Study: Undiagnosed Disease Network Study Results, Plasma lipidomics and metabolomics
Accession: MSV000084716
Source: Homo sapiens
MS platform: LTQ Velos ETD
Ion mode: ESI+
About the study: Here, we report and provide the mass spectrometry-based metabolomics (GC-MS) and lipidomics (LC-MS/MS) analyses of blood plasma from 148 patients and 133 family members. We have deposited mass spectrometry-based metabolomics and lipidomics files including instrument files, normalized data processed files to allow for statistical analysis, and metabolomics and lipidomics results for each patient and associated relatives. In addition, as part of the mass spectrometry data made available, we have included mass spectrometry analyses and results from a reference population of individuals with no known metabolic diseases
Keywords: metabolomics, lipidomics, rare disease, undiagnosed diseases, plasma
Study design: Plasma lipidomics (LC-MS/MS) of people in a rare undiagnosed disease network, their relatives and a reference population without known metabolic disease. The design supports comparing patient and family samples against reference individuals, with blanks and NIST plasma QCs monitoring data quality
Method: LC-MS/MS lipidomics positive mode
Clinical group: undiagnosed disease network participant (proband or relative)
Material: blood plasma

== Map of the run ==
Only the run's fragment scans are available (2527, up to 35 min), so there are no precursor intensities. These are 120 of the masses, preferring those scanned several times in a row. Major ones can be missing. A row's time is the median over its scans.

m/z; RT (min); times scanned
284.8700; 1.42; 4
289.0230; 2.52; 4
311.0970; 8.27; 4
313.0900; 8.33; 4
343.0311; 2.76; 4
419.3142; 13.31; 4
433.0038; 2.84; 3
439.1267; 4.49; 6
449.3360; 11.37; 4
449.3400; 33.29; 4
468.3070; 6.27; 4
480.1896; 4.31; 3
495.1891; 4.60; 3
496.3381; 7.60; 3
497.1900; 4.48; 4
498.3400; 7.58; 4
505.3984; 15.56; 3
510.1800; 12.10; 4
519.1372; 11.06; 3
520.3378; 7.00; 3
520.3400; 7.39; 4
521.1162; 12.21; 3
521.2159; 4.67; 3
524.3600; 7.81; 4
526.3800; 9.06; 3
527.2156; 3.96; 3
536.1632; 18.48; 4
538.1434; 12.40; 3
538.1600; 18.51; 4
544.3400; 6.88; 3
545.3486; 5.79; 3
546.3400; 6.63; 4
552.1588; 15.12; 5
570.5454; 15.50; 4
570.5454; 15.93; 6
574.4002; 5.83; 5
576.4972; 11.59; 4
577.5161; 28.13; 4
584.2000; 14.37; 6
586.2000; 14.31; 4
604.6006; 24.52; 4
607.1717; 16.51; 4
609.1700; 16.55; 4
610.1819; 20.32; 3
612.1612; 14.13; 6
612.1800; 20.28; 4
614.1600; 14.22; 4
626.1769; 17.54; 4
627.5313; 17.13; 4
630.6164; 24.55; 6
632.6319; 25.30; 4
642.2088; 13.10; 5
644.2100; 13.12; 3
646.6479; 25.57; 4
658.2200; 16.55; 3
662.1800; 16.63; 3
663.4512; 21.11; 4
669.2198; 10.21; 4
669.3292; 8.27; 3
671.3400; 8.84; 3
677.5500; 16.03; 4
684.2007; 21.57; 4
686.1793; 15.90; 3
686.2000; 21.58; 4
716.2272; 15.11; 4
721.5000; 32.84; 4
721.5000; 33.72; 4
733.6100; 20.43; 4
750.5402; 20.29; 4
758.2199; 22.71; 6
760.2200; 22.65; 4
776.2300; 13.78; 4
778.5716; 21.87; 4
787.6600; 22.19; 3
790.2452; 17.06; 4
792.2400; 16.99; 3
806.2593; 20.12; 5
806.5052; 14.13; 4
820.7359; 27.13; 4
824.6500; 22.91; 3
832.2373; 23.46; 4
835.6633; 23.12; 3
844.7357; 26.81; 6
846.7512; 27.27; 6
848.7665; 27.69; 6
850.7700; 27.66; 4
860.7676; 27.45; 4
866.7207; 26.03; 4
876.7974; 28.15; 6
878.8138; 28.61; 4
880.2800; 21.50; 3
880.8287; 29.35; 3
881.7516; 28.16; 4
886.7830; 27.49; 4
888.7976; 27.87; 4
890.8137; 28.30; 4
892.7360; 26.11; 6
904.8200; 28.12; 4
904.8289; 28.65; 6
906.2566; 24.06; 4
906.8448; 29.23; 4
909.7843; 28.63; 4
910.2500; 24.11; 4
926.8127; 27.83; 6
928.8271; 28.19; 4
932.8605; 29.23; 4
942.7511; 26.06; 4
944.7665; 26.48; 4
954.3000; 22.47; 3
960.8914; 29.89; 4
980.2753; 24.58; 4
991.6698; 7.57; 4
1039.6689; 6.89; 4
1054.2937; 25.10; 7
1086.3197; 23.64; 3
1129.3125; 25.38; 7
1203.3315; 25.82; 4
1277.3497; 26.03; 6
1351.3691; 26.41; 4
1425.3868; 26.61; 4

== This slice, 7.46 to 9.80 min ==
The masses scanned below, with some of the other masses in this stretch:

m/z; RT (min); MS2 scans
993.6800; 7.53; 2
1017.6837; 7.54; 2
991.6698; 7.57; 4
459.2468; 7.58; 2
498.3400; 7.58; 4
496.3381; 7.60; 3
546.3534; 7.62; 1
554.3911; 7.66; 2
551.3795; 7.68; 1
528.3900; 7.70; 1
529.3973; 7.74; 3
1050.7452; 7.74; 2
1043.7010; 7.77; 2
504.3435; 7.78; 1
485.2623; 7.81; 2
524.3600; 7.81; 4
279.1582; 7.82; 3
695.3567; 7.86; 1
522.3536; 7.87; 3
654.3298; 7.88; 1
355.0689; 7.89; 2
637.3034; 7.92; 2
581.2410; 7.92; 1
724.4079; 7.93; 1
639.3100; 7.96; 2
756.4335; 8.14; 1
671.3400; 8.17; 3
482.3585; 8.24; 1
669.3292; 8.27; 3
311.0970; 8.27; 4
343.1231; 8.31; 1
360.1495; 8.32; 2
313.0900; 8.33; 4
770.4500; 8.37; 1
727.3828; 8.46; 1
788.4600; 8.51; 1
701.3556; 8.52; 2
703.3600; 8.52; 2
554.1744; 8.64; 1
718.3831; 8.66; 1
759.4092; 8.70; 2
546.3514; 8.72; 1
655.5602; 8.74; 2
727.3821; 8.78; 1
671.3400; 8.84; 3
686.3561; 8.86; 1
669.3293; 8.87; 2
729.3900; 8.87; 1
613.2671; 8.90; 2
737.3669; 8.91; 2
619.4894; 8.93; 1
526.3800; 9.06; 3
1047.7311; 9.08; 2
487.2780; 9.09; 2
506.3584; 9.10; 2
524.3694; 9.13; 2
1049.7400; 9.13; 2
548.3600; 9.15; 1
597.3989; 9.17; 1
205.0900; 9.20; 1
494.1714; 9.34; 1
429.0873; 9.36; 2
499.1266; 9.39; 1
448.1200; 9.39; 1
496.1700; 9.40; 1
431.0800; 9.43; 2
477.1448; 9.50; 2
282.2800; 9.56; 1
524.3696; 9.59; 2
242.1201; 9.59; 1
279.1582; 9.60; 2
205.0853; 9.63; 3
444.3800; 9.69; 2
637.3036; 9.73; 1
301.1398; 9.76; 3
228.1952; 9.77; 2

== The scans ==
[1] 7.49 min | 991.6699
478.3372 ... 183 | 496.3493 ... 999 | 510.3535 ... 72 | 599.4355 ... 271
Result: Ion formula C48H101N2O14P2+; adduct and structure open. A better scan would help confirm this. Estimated probability 0.96.
Peaks:
- 510.3535: C25H53NO7P+

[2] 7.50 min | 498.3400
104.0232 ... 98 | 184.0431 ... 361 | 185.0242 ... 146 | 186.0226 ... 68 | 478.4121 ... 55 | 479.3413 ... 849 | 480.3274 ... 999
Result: Tentative composition C27H48NO7+. A better scan would help confirm this. Much of the strong signal is not assigned to this ion.

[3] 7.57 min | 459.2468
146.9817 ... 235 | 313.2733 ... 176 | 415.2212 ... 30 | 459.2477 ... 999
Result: [M+Na]+ of C21H41O7P; a weak lead is C=COP(=O)(O)OCC(O)COC(=O)CCCCCCCCCCCCCCC or something close to it. Estimated probability 0.51. Class: Glycerophospholipids.
Peaks:
- 459.2477: C21H41NaO7P+ precursor
- 415.2212: C19H37NaO6P+
- 313.2733: C19H37O3+
- 146.9817: C2H5NaO4P+
Possible structures for C21H41O7P [M+Na]+ (probability):
- C=COP(=O)(O)OCC(O)COC(=O)CCCCCCCCCCCCCCC (0.25)
- CCCCCCCCCCCCCCCC(=O)OCC(O)COP1(=O)OCCO1 (in silico) (0.10)
- other (0.65)

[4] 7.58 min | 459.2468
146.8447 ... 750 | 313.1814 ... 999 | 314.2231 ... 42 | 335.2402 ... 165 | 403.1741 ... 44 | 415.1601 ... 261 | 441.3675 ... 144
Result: Tentative composition C21H41NaO7P+. A better scan would help confirm this.

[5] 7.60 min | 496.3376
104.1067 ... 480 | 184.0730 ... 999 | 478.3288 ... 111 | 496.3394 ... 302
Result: Level 3: LPC 16:0 | C24H50NO7P | [M+H]+.
Peaks:
- 496.3394: C24H51NO7P+ precursor
- 478.3288: C24H49NO6P+
- 184.0730: C5H15NO4P+
- 104.1067: C5H14NO+

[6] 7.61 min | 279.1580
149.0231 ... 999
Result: [M+H]+ of C16H22O4; a weak lead is Dibutyl phthalate, CCCCOC(=O)c1ccccc1C(=O)OCCCC or something close to it. Estimated probability 0.52. Class: Benzene and substituted derivatives.
Peaks:
- 149.0231: C8H5O3+

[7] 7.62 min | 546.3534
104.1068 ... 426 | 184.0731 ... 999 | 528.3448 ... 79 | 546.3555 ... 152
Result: Probably LPC 20:3, C28H52NO7P, as [M+H]+. Estimated probability 0.72.
Peaks:
- 546.3555: C28H53NO7P+ precursor
- 528.3448: C28H51NO6P+
- 184.0731: C5H15NO4P+
- 104.1068: C5H14NO+

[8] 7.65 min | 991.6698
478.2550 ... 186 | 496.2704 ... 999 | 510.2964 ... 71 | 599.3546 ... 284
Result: Appears at about the same time as scan 5, and together they fit one molecule, C24H50NO7P, as [M+H]+ there and [2M+H]+ here. So this ion is probably C48H101N2O14P2+.
Peaks:
- 478.2550: C22H41NO8P+

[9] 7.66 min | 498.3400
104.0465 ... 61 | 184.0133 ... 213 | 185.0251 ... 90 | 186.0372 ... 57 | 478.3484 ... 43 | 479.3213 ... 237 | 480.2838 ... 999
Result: Tentative composition C27H48NO7+. A better scan would help confirm this. Much of the strong signal is not assigned to this ion.

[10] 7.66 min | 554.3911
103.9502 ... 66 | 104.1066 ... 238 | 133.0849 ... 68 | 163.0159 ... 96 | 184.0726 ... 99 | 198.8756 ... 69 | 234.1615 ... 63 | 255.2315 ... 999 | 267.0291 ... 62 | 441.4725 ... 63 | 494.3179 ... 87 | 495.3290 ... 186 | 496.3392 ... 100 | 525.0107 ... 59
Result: Tentative composition C26H57N3O7P+. A better scan would help confirm this. Estimated probability 0.68.
Peaks:
- 496.3392: C24H51NO7P+
- 255.2315: C16H31O2+
- 184.0726: C5H15NO4P+
- 163.0159: C5H8O4P+
- 104.1066: C5H14NO+

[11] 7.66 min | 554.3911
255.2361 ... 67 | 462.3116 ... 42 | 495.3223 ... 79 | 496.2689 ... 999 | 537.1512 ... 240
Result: Tentative composition C26H57N3O7P+. A better scan would help confirm this. Much of the strong signal is not assigned to this ion.

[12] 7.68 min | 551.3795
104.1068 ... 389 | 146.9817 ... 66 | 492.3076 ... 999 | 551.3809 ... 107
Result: Precursor loses C3H9N to 492.3076. By mass alone: 104.1068 C5H14NO+. Often a marker: 104.1068 (choline); isomers are possible. Formula: undetermined. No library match.

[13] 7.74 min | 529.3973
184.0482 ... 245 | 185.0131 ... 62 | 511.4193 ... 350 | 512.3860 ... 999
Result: Tentative composition C32H53N2O4+. A better scan would help confirm this. Much of the strong signal is not assigned to this ion.

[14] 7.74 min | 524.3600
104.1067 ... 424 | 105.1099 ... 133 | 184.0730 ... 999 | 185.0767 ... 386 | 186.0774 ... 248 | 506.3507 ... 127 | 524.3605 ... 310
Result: Ion formula C26H53NO7P+; adduct and structure open. Estimated probability 0.97. Class: Glycerophospholipids. What was isolated is the M+2 isotope of that ion.

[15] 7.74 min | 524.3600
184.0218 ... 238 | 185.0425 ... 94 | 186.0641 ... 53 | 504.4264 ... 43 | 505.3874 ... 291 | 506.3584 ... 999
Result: Ion formula C26H53NO7P+; adduct and structure open. What was isolated is the M+2 isotope of that ion.

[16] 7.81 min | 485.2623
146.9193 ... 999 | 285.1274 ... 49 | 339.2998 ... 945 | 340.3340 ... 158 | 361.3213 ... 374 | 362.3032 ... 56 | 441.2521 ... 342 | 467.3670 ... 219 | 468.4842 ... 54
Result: Ion formula C23H43NaO7P+; adduct and structure open. A better scan would help confirm this.

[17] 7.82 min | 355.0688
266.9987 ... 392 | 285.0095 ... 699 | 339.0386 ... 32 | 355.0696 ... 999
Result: Likely siloxane background ion. Estimated probability 0.95.

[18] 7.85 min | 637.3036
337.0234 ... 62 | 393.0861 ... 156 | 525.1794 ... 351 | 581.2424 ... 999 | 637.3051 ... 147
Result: Tentative composition C33H51O8P2+. This ion alone may not settle the call. Estimated probability 0.65.
Peaks:
- 637.3051: C33H51O8P2+ precursor
- 581.2424: C29H43O8P2+
- 525.1794: C25H35O8P2+
- 393.0861: C15H23O8P2+
- 337.0234: C11H15O8P2+

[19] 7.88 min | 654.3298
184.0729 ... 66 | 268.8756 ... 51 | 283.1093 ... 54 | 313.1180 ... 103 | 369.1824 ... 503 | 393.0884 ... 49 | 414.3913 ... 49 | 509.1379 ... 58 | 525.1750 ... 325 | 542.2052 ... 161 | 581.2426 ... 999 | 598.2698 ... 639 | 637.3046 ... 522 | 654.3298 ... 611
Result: Tentative composition C33H54NO8P2+. A better scan would help confirm this. Estimated probability 0.77.
Peaks:
- 654.3298: C33H54NO8P2+ precursor
- 637.3046: C33H51O8P2+
- 598.2698: C29H46NO8P2+
- 581.2426: C29H43O8P2+
- 542.2052: C25H38NO8P2+
- 369.1824: C19H30O5P+
- 313.1180: C15H22O5P+
- 283.1093: C14H20O4P+
- 184.0729: C5H15NO4P+

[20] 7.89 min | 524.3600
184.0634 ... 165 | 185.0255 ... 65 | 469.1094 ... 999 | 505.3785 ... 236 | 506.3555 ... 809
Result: Ion formula C26H53NO7P+; adduct and structure open. What was isolated is the M+2 isotope of that ion.

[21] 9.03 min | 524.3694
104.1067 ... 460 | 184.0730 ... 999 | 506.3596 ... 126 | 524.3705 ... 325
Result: Fragments are those of a lysophosphatidylcholine. Mass fits LPC 18:0, C26H54NO7P, as [M+H]+.
Peaks:
- 524.3705: C26H55NO7P+ precursor
- 506.3596: C26H53NO6P+
- 184.0730: C5H15NO4P+
- 104.1067: C5H14NO+

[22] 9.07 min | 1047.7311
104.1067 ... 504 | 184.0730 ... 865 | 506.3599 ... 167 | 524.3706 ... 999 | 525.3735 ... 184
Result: Appears at about the same time as scan 21, and the two masses fit one molecule, C26H54NO7P, as [M+H]+ there and [2M+H]+ here. That would make the ion C52H109N2O14P2+.
Peaks:
- 184.0730: C5H15NO4P+
- 104.1067: C5H14NO+

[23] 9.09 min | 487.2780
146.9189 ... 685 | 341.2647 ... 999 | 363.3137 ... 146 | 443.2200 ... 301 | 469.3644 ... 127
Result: Likely formula C23H45O7P ([M+Na]+, ion C23H45NaO7P+). Estimated probability 0.84. Class: Glycerophospholipids. A better scan would help confirm this.
Peaks:
- 341.2647: C18H38NaO4+
Possible structures for C23H45O7P [M+Na]+ (probability):
- CCCCCCCCCCCCCCCCCC(=O)OCC(O)COP1(=O)OCCO1 (in silico) (0.15)
- other (0.85)

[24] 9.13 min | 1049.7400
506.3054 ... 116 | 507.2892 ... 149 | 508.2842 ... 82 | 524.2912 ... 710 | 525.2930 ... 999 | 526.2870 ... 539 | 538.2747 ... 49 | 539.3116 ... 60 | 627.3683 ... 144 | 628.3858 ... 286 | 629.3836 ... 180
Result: Tentative composition C52H109N2O14P2+. What was isolated is the M+2 isotope of that ion.

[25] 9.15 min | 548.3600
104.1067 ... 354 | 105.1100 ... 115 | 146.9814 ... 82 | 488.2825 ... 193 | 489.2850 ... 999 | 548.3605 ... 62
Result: Tentative composition C26H54NNaO7P+. What was isolated is the M+2 isotope of that ion.

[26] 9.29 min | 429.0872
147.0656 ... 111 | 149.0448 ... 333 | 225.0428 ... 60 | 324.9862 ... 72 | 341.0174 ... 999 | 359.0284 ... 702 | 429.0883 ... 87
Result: Likely siloxane background ion. Estimated probability 0.95.

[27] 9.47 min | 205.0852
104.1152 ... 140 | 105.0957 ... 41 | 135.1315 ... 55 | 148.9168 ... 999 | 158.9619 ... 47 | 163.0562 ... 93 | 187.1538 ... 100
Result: Ion formula C12H13O3+; adduct and structure open. A better scan would help confirm this. Much of the strong signal is not assigned to this ion.

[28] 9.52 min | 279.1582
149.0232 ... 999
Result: [M+H]+ of C16H22O4; a weak lead is Dibutyl phthalate, CCCCOC(=O)c1ccccc1C(=O)OCCCC or something close to it. Estimated probability 0.52. Class: Benzene and substituted derivatives.
Peaks:
- 149.0232: C8H5O3+

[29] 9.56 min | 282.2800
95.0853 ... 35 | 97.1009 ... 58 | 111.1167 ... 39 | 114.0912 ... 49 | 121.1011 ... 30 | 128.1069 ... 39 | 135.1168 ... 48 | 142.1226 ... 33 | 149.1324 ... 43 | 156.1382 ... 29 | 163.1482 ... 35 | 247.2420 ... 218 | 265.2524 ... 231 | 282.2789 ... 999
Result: By mass alone: 156.1382 C9H18NO+, 142.1226 C8H16NO+, 128.1069 C7H14NO+, 114.0912 C6H12NO+, 111.1167 C8H15+, 97.1009 C7H13+, 95.0853 C7H11+. Formula: undetermined. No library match.

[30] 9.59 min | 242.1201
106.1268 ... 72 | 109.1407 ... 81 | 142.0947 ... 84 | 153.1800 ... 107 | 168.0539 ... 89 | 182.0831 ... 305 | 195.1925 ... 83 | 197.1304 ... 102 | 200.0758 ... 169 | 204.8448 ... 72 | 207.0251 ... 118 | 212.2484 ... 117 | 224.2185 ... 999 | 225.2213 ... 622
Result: Tentative composition C12H20NO2S+. A better scan would help confirm this. Much of the strong signal is not assigned to this ion.

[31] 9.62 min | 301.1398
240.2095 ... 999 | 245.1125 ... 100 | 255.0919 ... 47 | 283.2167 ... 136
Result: Ion formula C16H22NaO4+; adduct and structure open. This ion alone may not settle the call.

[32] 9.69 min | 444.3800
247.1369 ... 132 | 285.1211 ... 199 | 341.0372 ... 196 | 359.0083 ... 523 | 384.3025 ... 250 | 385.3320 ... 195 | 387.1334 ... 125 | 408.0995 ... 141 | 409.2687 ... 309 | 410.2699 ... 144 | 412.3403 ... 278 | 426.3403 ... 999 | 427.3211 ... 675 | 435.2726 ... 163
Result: Likely siloxane background ion. A better scan would help confirm this. Estimated probability 0.84.

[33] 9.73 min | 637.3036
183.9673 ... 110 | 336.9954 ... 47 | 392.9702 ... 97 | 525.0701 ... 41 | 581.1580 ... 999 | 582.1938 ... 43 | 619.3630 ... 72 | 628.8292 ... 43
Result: Tentative composition C33H51O8P2+. A better scan would help confirm this.

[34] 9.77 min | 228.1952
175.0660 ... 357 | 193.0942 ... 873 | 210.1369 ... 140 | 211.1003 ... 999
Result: Tentative composition C13H26NO2+. A better scan would help confirm this. Much of the strong signal is not assigned to this ion.

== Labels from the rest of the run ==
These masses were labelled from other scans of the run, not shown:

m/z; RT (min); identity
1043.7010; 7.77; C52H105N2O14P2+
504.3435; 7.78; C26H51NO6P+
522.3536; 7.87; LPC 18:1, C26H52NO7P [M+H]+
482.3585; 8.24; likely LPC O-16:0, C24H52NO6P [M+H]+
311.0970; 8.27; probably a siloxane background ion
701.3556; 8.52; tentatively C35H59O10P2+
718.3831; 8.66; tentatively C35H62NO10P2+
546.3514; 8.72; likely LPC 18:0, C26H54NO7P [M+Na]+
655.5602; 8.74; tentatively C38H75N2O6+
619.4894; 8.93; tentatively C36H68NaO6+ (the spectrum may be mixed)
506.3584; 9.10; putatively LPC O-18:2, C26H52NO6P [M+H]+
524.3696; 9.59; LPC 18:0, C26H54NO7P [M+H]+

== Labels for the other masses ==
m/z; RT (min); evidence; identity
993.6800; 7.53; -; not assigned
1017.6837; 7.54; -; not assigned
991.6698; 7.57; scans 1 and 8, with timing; probably [2M+H]+ of the molecule that gives 496.3381 (LPC 16:0)
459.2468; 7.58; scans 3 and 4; tentatively C=COP(=O)(O)OCC(O)COC(=O)CCCCCCCCCCCCCCC or an isomer, C21H41O7P [M+Na]+
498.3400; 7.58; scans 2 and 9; tentatively C27H48NO7+ (the spectrum may be mixed)
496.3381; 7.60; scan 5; LPC 16:0, C24H50NO7P [M+H]+
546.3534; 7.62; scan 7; likely LPC 20:3, C28H52NO7P [M+H]+
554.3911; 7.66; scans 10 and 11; tentatively C26H57N3O7P+
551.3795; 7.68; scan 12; not assigned
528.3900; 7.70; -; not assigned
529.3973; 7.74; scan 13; tentatively C32H53N2O4+ (the spectrum may be mixed)
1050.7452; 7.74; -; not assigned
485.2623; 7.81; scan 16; probably C23H43NaO7P+
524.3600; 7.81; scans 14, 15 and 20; perhaps an isotope peak of C26H53NO7P+
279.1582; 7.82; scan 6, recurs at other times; tentatively Dibutyl phthalate or an isomer, C16H22O4 [M+H]+, usually a lab contaminant (perhaps background, or a peak's tail)
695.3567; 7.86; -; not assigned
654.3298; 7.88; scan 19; tentatively C33H54NO8P2+
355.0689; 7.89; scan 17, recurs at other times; probably a siloxane background ion (perhaps background, or a peak's tail)
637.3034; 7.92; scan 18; tentatively C33H51O8P2+
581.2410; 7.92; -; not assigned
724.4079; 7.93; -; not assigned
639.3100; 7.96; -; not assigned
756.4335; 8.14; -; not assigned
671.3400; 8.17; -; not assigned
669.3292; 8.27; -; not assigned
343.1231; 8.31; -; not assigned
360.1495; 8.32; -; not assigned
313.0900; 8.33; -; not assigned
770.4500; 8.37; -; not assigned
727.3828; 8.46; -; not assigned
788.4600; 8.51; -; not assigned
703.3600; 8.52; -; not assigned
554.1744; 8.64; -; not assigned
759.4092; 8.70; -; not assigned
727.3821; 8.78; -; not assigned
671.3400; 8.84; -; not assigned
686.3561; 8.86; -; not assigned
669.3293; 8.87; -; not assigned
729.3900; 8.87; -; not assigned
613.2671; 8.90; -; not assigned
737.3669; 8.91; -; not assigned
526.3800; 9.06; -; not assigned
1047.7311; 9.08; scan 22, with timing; probably [2M+H]+ of the molecule that gives 524.3694 (LPC 18:0)
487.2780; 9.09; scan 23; probably C23H45O7P [M+Na]+
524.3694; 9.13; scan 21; LPC 18:0, C26H54NO7P [M+H]+
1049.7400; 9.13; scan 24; perhaps an isotope peak of C52H109N2O14P2+
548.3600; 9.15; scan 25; perhaps an isotope peak of C26H54NNaO7P+
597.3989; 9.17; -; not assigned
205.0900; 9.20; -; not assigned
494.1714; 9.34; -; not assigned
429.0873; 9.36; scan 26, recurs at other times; probably a siloxane background ion (perhaps background, or a peak's tail)
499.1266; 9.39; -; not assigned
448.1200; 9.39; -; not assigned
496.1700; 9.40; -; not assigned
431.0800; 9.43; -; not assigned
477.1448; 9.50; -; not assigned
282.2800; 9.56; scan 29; not assigned
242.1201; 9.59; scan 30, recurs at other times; tentatively C12H20NO2S+ (the spectrum may be mixed) (perhaps background, or a peak's tail)
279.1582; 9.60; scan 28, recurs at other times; tentatively Dibutyl phthalate or an isomer, C16H22O4 [M+H]+, usually a lab contaminant (perhaps background, or a peak's tail)
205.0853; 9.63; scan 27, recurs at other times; probably C12H13O3+ (the spectrum may be mixed) (perhaps background, or a peak's tail)
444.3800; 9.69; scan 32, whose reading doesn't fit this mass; not assigned
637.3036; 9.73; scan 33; tentatively C33H51O8P2+
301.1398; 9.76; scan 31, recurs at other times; probably C16H22NaO4+ (perhaps background, or a peak's tail)
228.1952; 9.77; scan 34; tentatively C13H26NO2+ (the spectrum may be mixed)

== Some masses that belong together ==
- At 7.60 min, 2 masses probably come from one molecule, LPC 16:0 (C24H50NO7P): 496.3381 [M+H]+ and 991.6698 [2M+H]+.
- At 9.13 min, 2 masses probably come from one molecule, LPC 18:0 (C26H54NO7P): 524.3694 [M+H]+ and 1047.7311 [2M+H]+.